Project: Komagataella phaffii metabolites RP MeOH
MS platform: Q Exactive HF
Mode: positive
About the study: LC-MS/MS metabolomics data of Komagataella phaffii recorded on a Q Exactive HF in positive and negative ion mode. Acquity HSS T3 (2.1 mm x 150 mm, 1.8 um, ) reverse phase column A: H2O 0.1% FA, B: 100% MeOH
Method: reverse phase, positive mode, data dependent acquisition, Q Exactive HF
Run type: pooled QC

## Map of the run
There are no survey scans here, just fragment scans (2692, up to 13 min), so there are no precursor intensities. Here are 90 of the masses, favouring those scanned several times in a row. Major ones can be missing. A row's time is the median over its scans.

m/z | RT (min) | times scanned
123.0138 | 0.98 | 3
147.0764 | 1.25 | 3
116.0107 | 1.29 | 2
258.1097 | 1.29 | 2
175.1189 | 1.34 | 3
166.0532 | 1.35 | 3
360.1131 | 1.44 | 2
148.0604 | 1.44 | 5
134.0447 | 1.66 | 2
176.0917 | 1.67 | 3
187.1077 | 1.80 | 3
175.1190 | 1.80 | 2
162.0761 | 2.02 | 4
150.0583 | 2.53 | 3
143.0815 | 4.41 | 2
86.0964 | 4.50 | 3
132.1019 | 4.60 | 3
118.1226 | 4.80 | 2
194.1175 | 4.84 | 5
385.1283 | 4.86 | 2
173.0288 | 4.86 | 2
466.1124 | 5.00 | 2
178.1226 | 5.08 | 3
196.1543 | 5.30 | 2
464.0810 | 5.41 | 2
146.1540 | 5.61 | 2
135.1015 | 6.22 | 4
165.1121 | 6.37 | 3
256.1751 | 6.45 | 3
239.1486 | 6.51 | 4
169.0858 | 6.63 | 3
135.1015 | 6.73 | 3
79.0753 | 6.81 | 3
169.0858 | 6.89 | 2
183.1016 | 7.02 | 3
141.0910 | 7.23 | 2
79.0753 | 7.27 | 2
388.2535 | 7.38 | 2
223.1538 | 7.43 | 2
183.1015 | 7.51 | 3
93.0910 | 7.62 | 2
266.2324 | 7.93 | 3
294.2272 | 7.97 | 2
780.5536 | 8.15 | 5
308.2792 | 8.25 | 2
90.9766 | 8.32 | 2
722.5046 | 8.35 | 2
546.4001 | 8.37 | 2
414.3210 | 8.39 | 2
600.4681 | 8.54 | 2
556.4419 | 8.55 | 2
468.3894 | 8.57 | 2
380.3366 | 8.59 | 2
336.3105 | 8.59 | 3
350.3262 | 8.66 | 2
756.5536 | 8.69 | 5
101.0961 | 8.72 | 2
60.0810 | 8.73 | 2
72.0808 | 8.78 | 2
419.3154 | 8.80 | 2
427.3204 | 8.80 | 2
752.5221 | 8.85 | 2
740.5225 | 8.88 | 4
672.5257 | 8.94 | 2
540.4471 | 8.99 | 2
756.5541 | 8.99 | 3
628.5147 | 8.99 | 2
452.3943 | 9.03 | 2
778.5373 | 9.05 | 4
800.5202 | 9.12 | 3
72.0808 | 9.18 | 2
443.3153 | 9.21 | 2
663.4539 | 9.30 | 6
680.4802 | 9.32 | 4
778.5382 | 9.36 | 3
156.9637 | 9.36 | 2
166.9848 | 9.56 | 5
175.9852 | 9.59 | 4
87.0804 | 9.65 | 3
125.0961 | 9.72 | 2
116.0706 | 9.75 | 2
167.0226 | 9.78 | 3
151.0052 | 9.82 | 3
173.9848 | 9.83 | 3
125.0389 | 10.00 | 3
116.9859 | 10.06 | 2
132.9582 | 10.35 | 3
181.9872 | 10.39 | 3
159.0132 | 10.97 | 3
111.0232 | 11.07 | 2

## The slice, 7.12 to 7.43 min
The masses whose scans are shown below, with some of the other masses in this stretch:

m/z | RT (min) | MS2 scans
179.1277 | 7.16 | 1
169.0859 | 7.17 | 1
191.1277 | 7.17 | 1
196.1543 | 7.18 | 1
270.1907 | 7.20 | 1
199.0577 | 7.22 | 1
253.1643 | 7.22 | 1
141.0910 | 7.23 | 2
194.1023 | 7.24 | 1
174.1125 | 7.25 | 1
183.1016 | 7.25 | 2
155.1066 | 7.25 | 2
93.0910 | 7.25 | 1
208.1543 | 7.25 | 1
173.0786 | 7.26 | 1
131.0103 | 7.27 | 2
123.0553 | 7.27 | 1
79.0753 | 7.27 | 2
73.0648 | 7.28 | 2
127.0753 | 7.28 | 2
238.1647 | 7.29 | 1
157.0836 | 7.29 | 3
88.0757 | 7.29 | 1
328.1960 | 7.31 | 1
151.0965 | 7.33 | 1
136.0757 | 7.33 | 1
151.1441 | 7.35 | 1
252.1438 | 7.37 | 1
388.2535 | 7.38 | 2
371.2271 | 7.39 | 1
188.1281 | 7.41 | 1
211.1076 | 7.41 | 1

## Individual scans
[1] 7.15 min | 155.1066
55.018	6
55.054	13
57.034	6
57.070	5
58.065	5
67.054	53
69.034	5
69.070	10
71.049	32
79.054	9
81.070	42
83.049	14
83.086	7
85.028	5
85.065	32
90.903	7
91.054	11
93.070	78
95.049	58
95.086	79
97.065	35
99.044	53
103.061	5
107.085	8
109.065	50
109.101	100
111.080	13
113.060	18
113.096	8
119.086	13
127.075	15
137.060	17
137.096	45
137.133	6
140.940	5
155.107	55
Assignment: Ion C9H15O2+, likely [M+H]+ of C9H14O2; structure open.
Peaks:
  55.018 C3H3O+
  55.054 C4H7+
  57.034 C3H5O+ (loss of C6H10O)
  57.070 C4H9+ (loss of C5H6O2)
  67.054 C5H7+ (loss of C4H8O2)
  69.034 C4H5O+ (loss of C5H10O)
  69.070 C5H9+ (loss of C4H6O2)
  71.049 C4H7O+ (loss of C5H8O)
  79.054 C6H7+ (loss of C3H8O2)
  81.070 C6H9+ (loss of C3H6O2)
  83.049 C5H7O+ (loss of C4H8O)
  83.086 C6H11+ (loss of C3H4O2)
  85.028 C4H5O2+ (loss of C5H10)
  85.065 C5H9O+ (loss of C4H6O)
  91.054 C7H7+
  93.070 C7H9+ (loss of C2H6O2)
  95.049 C6H7O+ (loss of C3H8O)
  95.086 C7H11+ (loss of C2H4O2)
  97.065 C6H9O+ (loss of C3H6O)
  99.044 C5H7O2+ (loss of C4H8)
  107.085 C8H11+ (loss of CH4O2)
  109.065 C7H9O+ (loss of C2H6O)
  109.101 C8H13+ (loss of CH2O2)
  111.080 C7H11O+ (loss of C2H4O)
  113.060 C6H9O2+ (loss of C3H6)
  113.096 C7H13O+ (loss of C2H2O)
  119.086 C9H11+ (loss of 2 H2O)
  127.075 C7H11O2+ (loss of C2H4)
  137.096 C9H13O+ (loss of H2O)
  155.107 C9H15O2+ (precursor)

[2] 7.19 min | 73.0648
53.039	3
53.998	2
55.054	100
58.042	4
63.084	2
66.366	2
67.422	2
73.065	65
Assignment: Ion C4H9O+, likely [M+H]+ of C4H8O; structure open. Class: Organooxygen compounds.
Possible structures for C4H8O [M+H]+ (probability):
  Butanone, CCC(C)=O (29%)
  2-methylpropanal, CC(C)C=O (11%)
  other (60%)
Peaks:
  55.054 C4H7+ (loss of H2O)
  73.065 C4H9O+ (precursor)

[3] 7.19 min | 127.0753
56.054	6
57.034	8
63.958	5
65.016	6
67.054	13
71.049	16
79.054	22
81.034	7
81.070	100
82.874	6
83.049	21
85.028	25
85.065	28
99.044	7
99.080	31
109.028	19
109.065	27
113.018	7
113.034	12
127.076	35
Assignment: Ion formula C7H11O2+; adduct and structure open.
Peaks:
  57.034 C3H5O+ (loss of C4H6O)
  67.054 C5H7+ (loss of C2H4O2)
  71.049 C4H7O+ (loss of C3H4O)
  79.054 C6H7+ (loss of CH4O2)
  81.034 C5H5O+ (loss of C2H6O)
  81.070 C6H9+ (loss of CH2O2)
  83.049 C5H7O+ (loss of C2H4O)
  85.028 C4H5O2+ (loss of C3H6)
  85.065 C5H9O+ (loss of C2H2O)
  99.044 C5H7O2+ (loss of C2H4)
  99.080 C6H11O+ (loss of CO)
  109.065 C7H9O+ (loss of H2O)
  127.076 C7H11O2+ (precursor)

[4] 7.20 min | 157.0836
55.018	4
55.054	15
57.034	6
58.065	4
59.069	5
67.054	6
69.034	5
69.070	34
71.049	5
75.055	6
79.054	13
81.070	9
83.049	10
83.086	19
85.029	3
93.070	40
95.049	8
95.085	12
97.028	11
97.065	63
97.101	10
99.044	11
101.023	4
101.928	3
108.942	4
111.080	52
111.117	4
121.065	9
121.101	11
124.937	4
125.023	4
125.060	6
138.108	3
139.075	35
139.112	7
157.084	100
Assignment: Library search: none. No confident formula. Small ions: 99.044 C5H7O2+, 97.028 C5H5O2+, 85.029 C4H5O2+, 83.049 C5H7O+.

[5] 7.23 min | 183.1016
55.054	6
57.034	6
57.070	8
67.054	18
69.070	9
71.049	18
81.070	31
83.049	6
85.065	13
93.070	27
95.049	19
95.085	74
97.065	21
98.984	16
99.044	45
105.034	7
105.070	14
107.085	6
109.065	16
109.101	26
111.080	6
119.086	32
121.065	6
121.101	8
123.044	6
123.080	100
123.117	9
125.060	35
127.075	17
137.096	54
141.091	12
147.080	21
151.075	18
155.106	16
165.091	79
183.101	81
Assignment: Ion formula C10H15O3+; adduct and structure open.
Peaks:
  55.054 C4H7+
  57.034 C3H5O+
  57.070 C4H9+
  67.054 C5H7+
  69.070 C5H9+
  71.049 C4H7O+
  81.070 C6H9+
  83.049 C5H7O+
  85.065 C5H9O+ (loss of C5H6O2)
  93.070 C7H9+ (loss of C3H6O3)
  95.049 C6H7O+ (loss of C4H8O2)
  95.085 C7H11+ (loss of C3H4O3)
  97.065 C6H9O+ (loss of C4H6O2)
  99.044 C5H7O2+ (loss of C5H8O)
  105.034 C7H5O+
  105.070 C8H9+ (loss of C2H6O3)
  107.085 C8H11+ (loss of C2H4O3)
  109.065 C7H9O+ (loss of C3H6O2)
  109.101 C8H13+ (loss of C2H2O3)
  111.080 C7H11O+ (loss of C3H4O2)
  119.086 C9H11+ (loss of CH2O2 + H2O)
  121.065 C8H9O+ (loss of C2H6O2)
  121.101 C9H13+ (loss of CH2O3)
  123.044 C7H7O2+ (loss of C3H8O)
  123.080 C8H11O+ (loss of C2H4O2)
  125.060 C7H9O2+ (loss of C3H6O)
  127.075 C7H11O2+ (loss of C3H4O)
  137.096 C9H13O+ (loss of CH2O2)
  141.091 C8H13O2+ (loss of C2H2O)
  147.080 C10H11O+ (loss of 2 H2O)
  151.075 C9H11O2+ (loss of CH4O)
  155.106 C9H15O2+ (loss of CO)
  165.091 C10H13O2+ (loss of H2O)
  183.101 C10H15O3+ (precursor)

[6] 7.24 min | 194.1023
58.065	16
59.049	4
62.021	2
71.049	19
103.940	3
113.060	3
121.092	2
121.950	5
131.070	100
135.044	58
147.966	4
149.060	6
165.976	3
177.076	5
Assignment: Ion C7H16NO5+, likely [M+NH4]+ of C7H12O5; structure open.
Possible structures for C7H12O5 [M+NH4]+ (probability):
  2-Isopropylmalic acid, CC(C)C(O)(CC(=O)O)C(=O)O (21%)
  other (79%)
Peaks:
  71.049 C4H7O+
  131.070 C6H11O3+ (loss of CH5NO2)
  177.076 C7H13O5+ (loss of NH3)

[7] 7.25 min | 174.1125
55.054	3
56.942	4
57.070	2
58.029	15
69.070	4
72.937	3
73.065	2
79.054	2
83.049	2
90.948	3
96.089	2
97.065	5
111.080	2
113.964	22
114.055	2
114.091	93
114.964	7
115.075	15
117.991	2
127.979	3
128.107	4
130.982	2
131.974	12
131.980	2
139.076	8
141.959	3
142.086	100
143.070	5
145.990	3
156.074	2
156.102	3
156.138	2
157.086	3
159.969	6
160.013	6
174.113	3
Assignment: Ion C8H16NO3+, likely [M+H]+ of C8H15NO3; structure open.
Peaks:
  58.029 C2H4NO+
  97.065 C6H9O+ (loss of C2H7NO2)
  114.091 C6H12NO+ (loss of C2H4O2)
  115.075 C6H11O2+ (loss of C2H5NO)
  139.076 C8H11O2+ (loss of H2O + NH3)
  142.086 C7H12NO2+ (loss of CH4O)
  143.070 C7H11O3+ (loss of CH5N)
  174.113 C8H16NO3+ (precursor)

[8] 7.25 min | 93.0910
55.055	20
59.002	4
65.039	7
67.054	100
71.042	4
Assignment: Best ion formula, uncertain: C4H13O2+. Another ion of the same compound would help confirm this. Much of the strong signal is not assigned to this ion.

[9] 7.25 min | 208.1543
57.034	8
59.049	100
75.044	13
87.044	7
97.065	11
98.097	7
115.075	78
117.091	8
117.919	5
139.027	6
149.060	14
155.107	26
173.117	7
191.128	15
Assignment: Ion formula C9H22NO4+; adduct and structure open. Class: Organooxygen compounds.
Peaks:
  57.034 C3H5O+
  59.049 C3H7O+
  75.044 C3H7O2+
  87.044 C4H7O2+
  97.065 C6H9O+
  115.075 C6H11O2+
  117.091 C6H13O2+ (loss of C3H9NO2)
  155.107 C9H15O2+ (loss of 2 H2O + NH3)
  173.117 C9H17O3+ (loss of H2O + NH3)
  191.128 C9H19O4+ (loss of NH3)

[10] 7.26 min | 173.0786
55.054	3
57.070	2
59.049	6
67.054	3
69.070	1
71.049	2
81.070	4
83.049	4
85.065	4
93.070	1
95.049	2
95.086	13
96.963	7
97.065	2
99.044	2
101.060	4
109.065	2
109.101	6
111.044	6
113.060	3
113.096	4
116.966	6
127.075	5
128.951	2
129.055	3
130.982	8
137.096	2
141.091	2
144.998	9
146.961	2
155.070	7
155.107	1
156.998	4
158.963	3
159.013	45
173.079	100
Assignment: Best ion formula, uncertain: C6H14NaO4+.

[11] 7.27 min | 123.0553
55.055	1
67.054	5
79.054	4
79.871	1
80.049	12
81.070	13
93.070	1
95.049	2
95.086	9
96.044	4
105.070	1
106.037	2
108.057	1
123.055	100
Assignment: Ion formula C6H7N2O+; adduct and structure open.

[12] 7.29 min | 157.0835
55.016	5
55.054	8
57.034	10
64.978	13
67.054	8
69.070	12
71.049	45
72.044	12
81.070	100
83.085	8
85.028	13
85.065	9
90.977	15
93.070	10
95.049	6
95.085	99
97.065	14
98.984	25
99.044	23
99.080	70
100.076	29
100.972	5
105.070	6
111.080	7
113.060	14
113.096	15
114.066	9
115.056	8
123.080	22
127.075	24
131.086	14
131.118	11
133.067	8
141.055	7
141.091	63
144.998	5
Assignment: Best ion formula, uncertain: C6H14NaO3+. Another ion of the same compound would help confirm this.

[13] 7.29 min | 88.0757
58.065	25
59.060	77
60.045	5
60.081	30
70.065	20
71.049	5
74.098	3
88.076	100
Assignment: Ion C4H10NO+, likely [M+H]+ of C4H9NO; structure open.

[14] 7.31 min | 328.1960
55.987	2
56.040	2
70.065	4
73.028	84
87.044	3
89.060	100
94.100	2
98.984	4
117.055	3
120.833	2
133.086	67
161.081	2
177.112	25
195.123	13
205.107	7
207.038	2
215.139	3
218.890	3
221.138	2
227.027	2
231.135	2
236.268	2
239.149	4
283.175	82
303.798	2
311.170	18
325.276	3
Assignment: Likely O=COCCOCCOCCOCCOCCOCCO (C13H26O8, [M+NH4]+). Class: Carboxylic acids and derivatives.
Possible structures for C13H26O8 [M+NH4]+ (probability):
  O=COCCOCCOCCOCCOCCOCCO (74%)
  other (26%)
Peaks:
  73.028 C3H5O2+
  89.060 C4H9O2+
  133.086 C6H13O3+
  177.112 C8H17O4+
  195.123 C8H19O5+
  283.175 C12H27O7+ (loss of CH3NO)
  311.170 C13H27O8+ (loss of NH3)

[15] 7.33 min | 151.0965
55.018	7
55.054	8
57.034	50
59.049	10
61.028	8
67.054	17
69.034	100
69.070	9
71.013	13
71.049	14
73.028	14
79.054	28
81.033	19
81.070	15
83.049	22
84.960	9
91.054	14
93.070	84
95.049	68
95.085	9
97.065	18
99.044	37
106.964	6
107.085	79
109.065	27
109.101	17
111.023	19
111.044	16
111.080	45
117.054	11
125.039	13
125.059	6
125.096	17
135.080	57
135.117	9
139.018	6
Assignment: Ion C6H15O4+, likely [M+H]+ of C6H14O4; structure open.

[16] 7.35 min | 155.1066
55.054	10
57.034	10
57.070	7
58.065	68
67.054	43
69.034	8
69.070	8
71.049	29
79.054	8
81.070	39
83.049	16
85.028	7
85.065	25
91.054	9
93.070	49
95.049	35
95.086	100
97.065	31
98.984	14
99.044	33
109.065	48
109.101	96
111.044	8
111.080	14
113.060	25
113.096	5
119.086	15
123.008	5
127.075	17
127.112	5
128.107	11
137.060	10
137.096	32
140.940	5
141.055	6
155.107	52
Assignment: Ion C9H15O2+, likely [M+H]+ of C9H14O2; structure open.
Peaks:
  55.054 C4H7+
  57.034 C3H5O+ (loss of C6H10O)
  57.070 C4H9+ (loss of C5H6O2)
  67.054 C5H7+ (loss of C4H8O2)
  69.034 C4H5O+ (loss of C5H10O)
  69.070 C5H9+ (loss of C4H6O2)
  71.049 C4H7O+ (loss of C5H8O)
  79.054 C6H7+ (loss of C3H8O2)
  81.070 C6H9+ (loss of C3H6O2)
  83.049 C5H7O+ (loss of C4H8O)
  85.028 C4H5O2+ (loss of C5H10)
  85.065 C5H9O+ (loss of C4H6O)
  91.054 C7H7+
  93.070 C7H9+ (loss of C2H6O2)
  95.049 C6H7O+ (loss of C3H8O)
  95.086 C7H11+ (loss of C2H4O2)
  97.065 C6H9O+ (loss of C3H6O)
  99.044 C5H7O2+ (loss of C4H8)
  109.065 C7H9O+ (loss of C2H6O)
  109.101 C8H13+ (loss of CH2O2)
  111.044 C6H7O2+ (loss of C3H8)
  111.080 C7H11O+ (loss of C2H4O)
  113.060 C6H9O2+ (loss of C3H6)
  113.096 C7H13O+ (loss of C2H2O)
  119.086 C9H11+ (loss of 2 H2O)
  127.075 C7H11O2+ (loss of C2H4)
  127.112 C8H15O+ (loss of CO)
  137.096 C9H13O+ (loss of H2O)
  155.107 C9H15O2+ (precursor)

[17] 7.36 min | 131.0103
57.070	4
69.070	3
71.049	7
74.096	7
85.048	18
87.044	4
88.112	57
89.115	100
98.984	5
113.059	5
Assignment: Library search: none. No confident formula.

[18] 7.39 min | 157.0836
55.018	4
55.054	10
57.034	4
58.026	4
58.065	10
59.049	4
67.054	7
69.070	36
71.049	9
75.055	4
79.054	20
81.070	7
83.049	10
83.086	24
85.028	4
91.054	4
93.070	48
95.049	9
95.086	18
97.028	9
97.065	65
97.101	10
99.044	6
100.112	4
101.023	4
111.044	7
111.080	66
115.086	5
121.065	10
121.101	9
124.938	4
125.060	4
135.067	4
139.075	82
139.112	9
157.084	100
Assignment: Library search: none. No confident formula. Small ions: 115.086 C5H11N2O+, 111.044 C6H7O2+, 99.044 C5H7O2+, 97.028 C5H5O2+, 85.028 C4H5O2+, 83.049 C5H7O+, 59.049 C3H7O+.

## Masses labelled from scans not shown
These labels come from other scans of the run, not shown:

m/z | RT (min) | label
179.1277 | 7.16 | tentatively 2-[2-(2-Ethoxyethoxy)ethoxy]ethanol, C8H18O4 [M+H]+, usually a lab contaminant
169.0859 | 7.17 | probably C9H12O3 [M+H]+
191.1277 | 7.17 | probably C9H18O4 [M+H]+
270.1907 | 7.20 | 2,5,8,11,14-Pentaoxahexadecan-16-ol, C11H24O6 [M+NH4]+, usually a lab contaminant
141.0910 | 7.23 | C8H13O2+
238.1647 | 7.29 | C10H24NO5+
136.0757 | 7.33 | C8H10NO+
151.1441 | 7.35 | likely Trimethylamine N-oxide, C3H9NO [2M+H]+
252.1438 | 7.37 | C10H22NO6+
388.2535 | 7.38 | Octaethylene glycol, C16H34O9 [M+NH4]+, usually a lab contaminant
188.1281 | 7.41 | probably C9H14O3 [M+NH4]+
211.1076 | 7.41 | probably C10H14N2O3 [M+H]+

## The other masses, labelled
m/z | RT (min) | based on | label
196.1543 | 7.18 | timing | probably [M+NH4]+ of the molecule that gives 179.1277 (tentatively 2-[2-(2-Ethoxyethoxy)ethoxy]ethanol), usually a lab contaminant
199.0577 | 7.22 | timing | probably [M+Na]+ of the molecule that gives 194.1023 (C7H12O5)
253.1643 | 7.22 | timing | probably [M+H]+ of the molecule that gives 270.1907 (2,5,8,11,14-Pentaoxahexadecan-16-ol), usually a lab contaminant
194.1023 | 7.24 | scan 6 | probably C7H12O5 [M+NH4]+
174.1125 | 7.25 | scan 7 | probably C8H15NO3 [M+H]+
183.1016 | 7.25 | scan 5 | C10H15O3+
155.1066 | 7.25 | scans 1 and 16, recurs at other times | probably C9H14O2 [M+H]+ (perhaps background, or a peak's tail)
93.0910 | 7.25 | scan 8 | tentatively C4H13O2+ (the spectrum may be mixed)
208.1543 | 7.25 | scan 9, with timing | probably [M+NH4]+ of the molecule that gives 191.1277 (C9H18O4)
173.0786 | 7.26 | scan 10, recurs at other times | tentatively C6H14NaO4+ (perhaps background, or a peak's tail)
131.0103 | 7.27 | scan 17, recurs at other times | no label (perhaps background, or a peak's tail)
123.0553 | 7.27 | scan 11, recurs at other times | probably C6H7N2O+ (perhaps background, or a peak's tail)
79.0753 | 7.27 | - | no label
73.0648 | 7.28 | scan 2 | probably C4H8O [M+H]+
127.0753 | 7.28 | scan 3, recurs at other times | C7H11O2+ (perhaps background, or a peak's tail)
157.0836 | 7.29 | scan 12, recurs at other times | tentatively C6H14NaO3+ (perhaps background, or a peak's tail)
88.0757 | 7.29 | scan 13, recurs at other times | probably C4H9NO [M+H]+ (perhaps background, or a peak's tail)
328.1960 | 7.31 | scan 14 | likely O=COCCOCCOCCOCCOCCOCCO, C13H26O8 [M+NH4]+, usually a lab contaminant
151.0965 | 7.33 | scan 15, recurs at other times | probably C6H14O4 [M+H]+ (perhaps background, or a peak's tail)
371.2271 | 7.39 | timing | probably [M+H]+ of the molecule that gives 388.2535 (Octaethylene glycol), usually a lab contaminant

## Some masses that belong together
- At 7.16 min, 2 masses probably come from one molecule, tentatively 2-[2-(2-Ethoxyethoxy)ethoxy]ethanol (C8H18O4), usually a lab contaminant: 179.1277 [M+H]+ and 196.1543 [M+NH4]+.
- At 7.17 min, 2 masses probably come from one molecule, C9H18O4: 191.1277 [M+H]+ and 208.1543 [M+NH4]+.
- At 7.20 min, 2 masses probably come from one molecule, 2,5,8,11,14-Pentaoxahexadecan-16-ol (C11H24O6), usually a lab contaminant: 270.1907 [M+NH4]+ and 253.1643 [M+H]+.
- At 7.24 min, 2 masses probably come from one molecule, C7H12O5: 194.1023 [M+NH4]+ and 199.0577 [M+Na]+.
- At 7.38 min, 2 masses probably come from one molecule, Octaethylene glycol (C16H34O9), usually a lab contaminant: 388.2535 [M+NH4]+ and 371.2271 [M+H]+.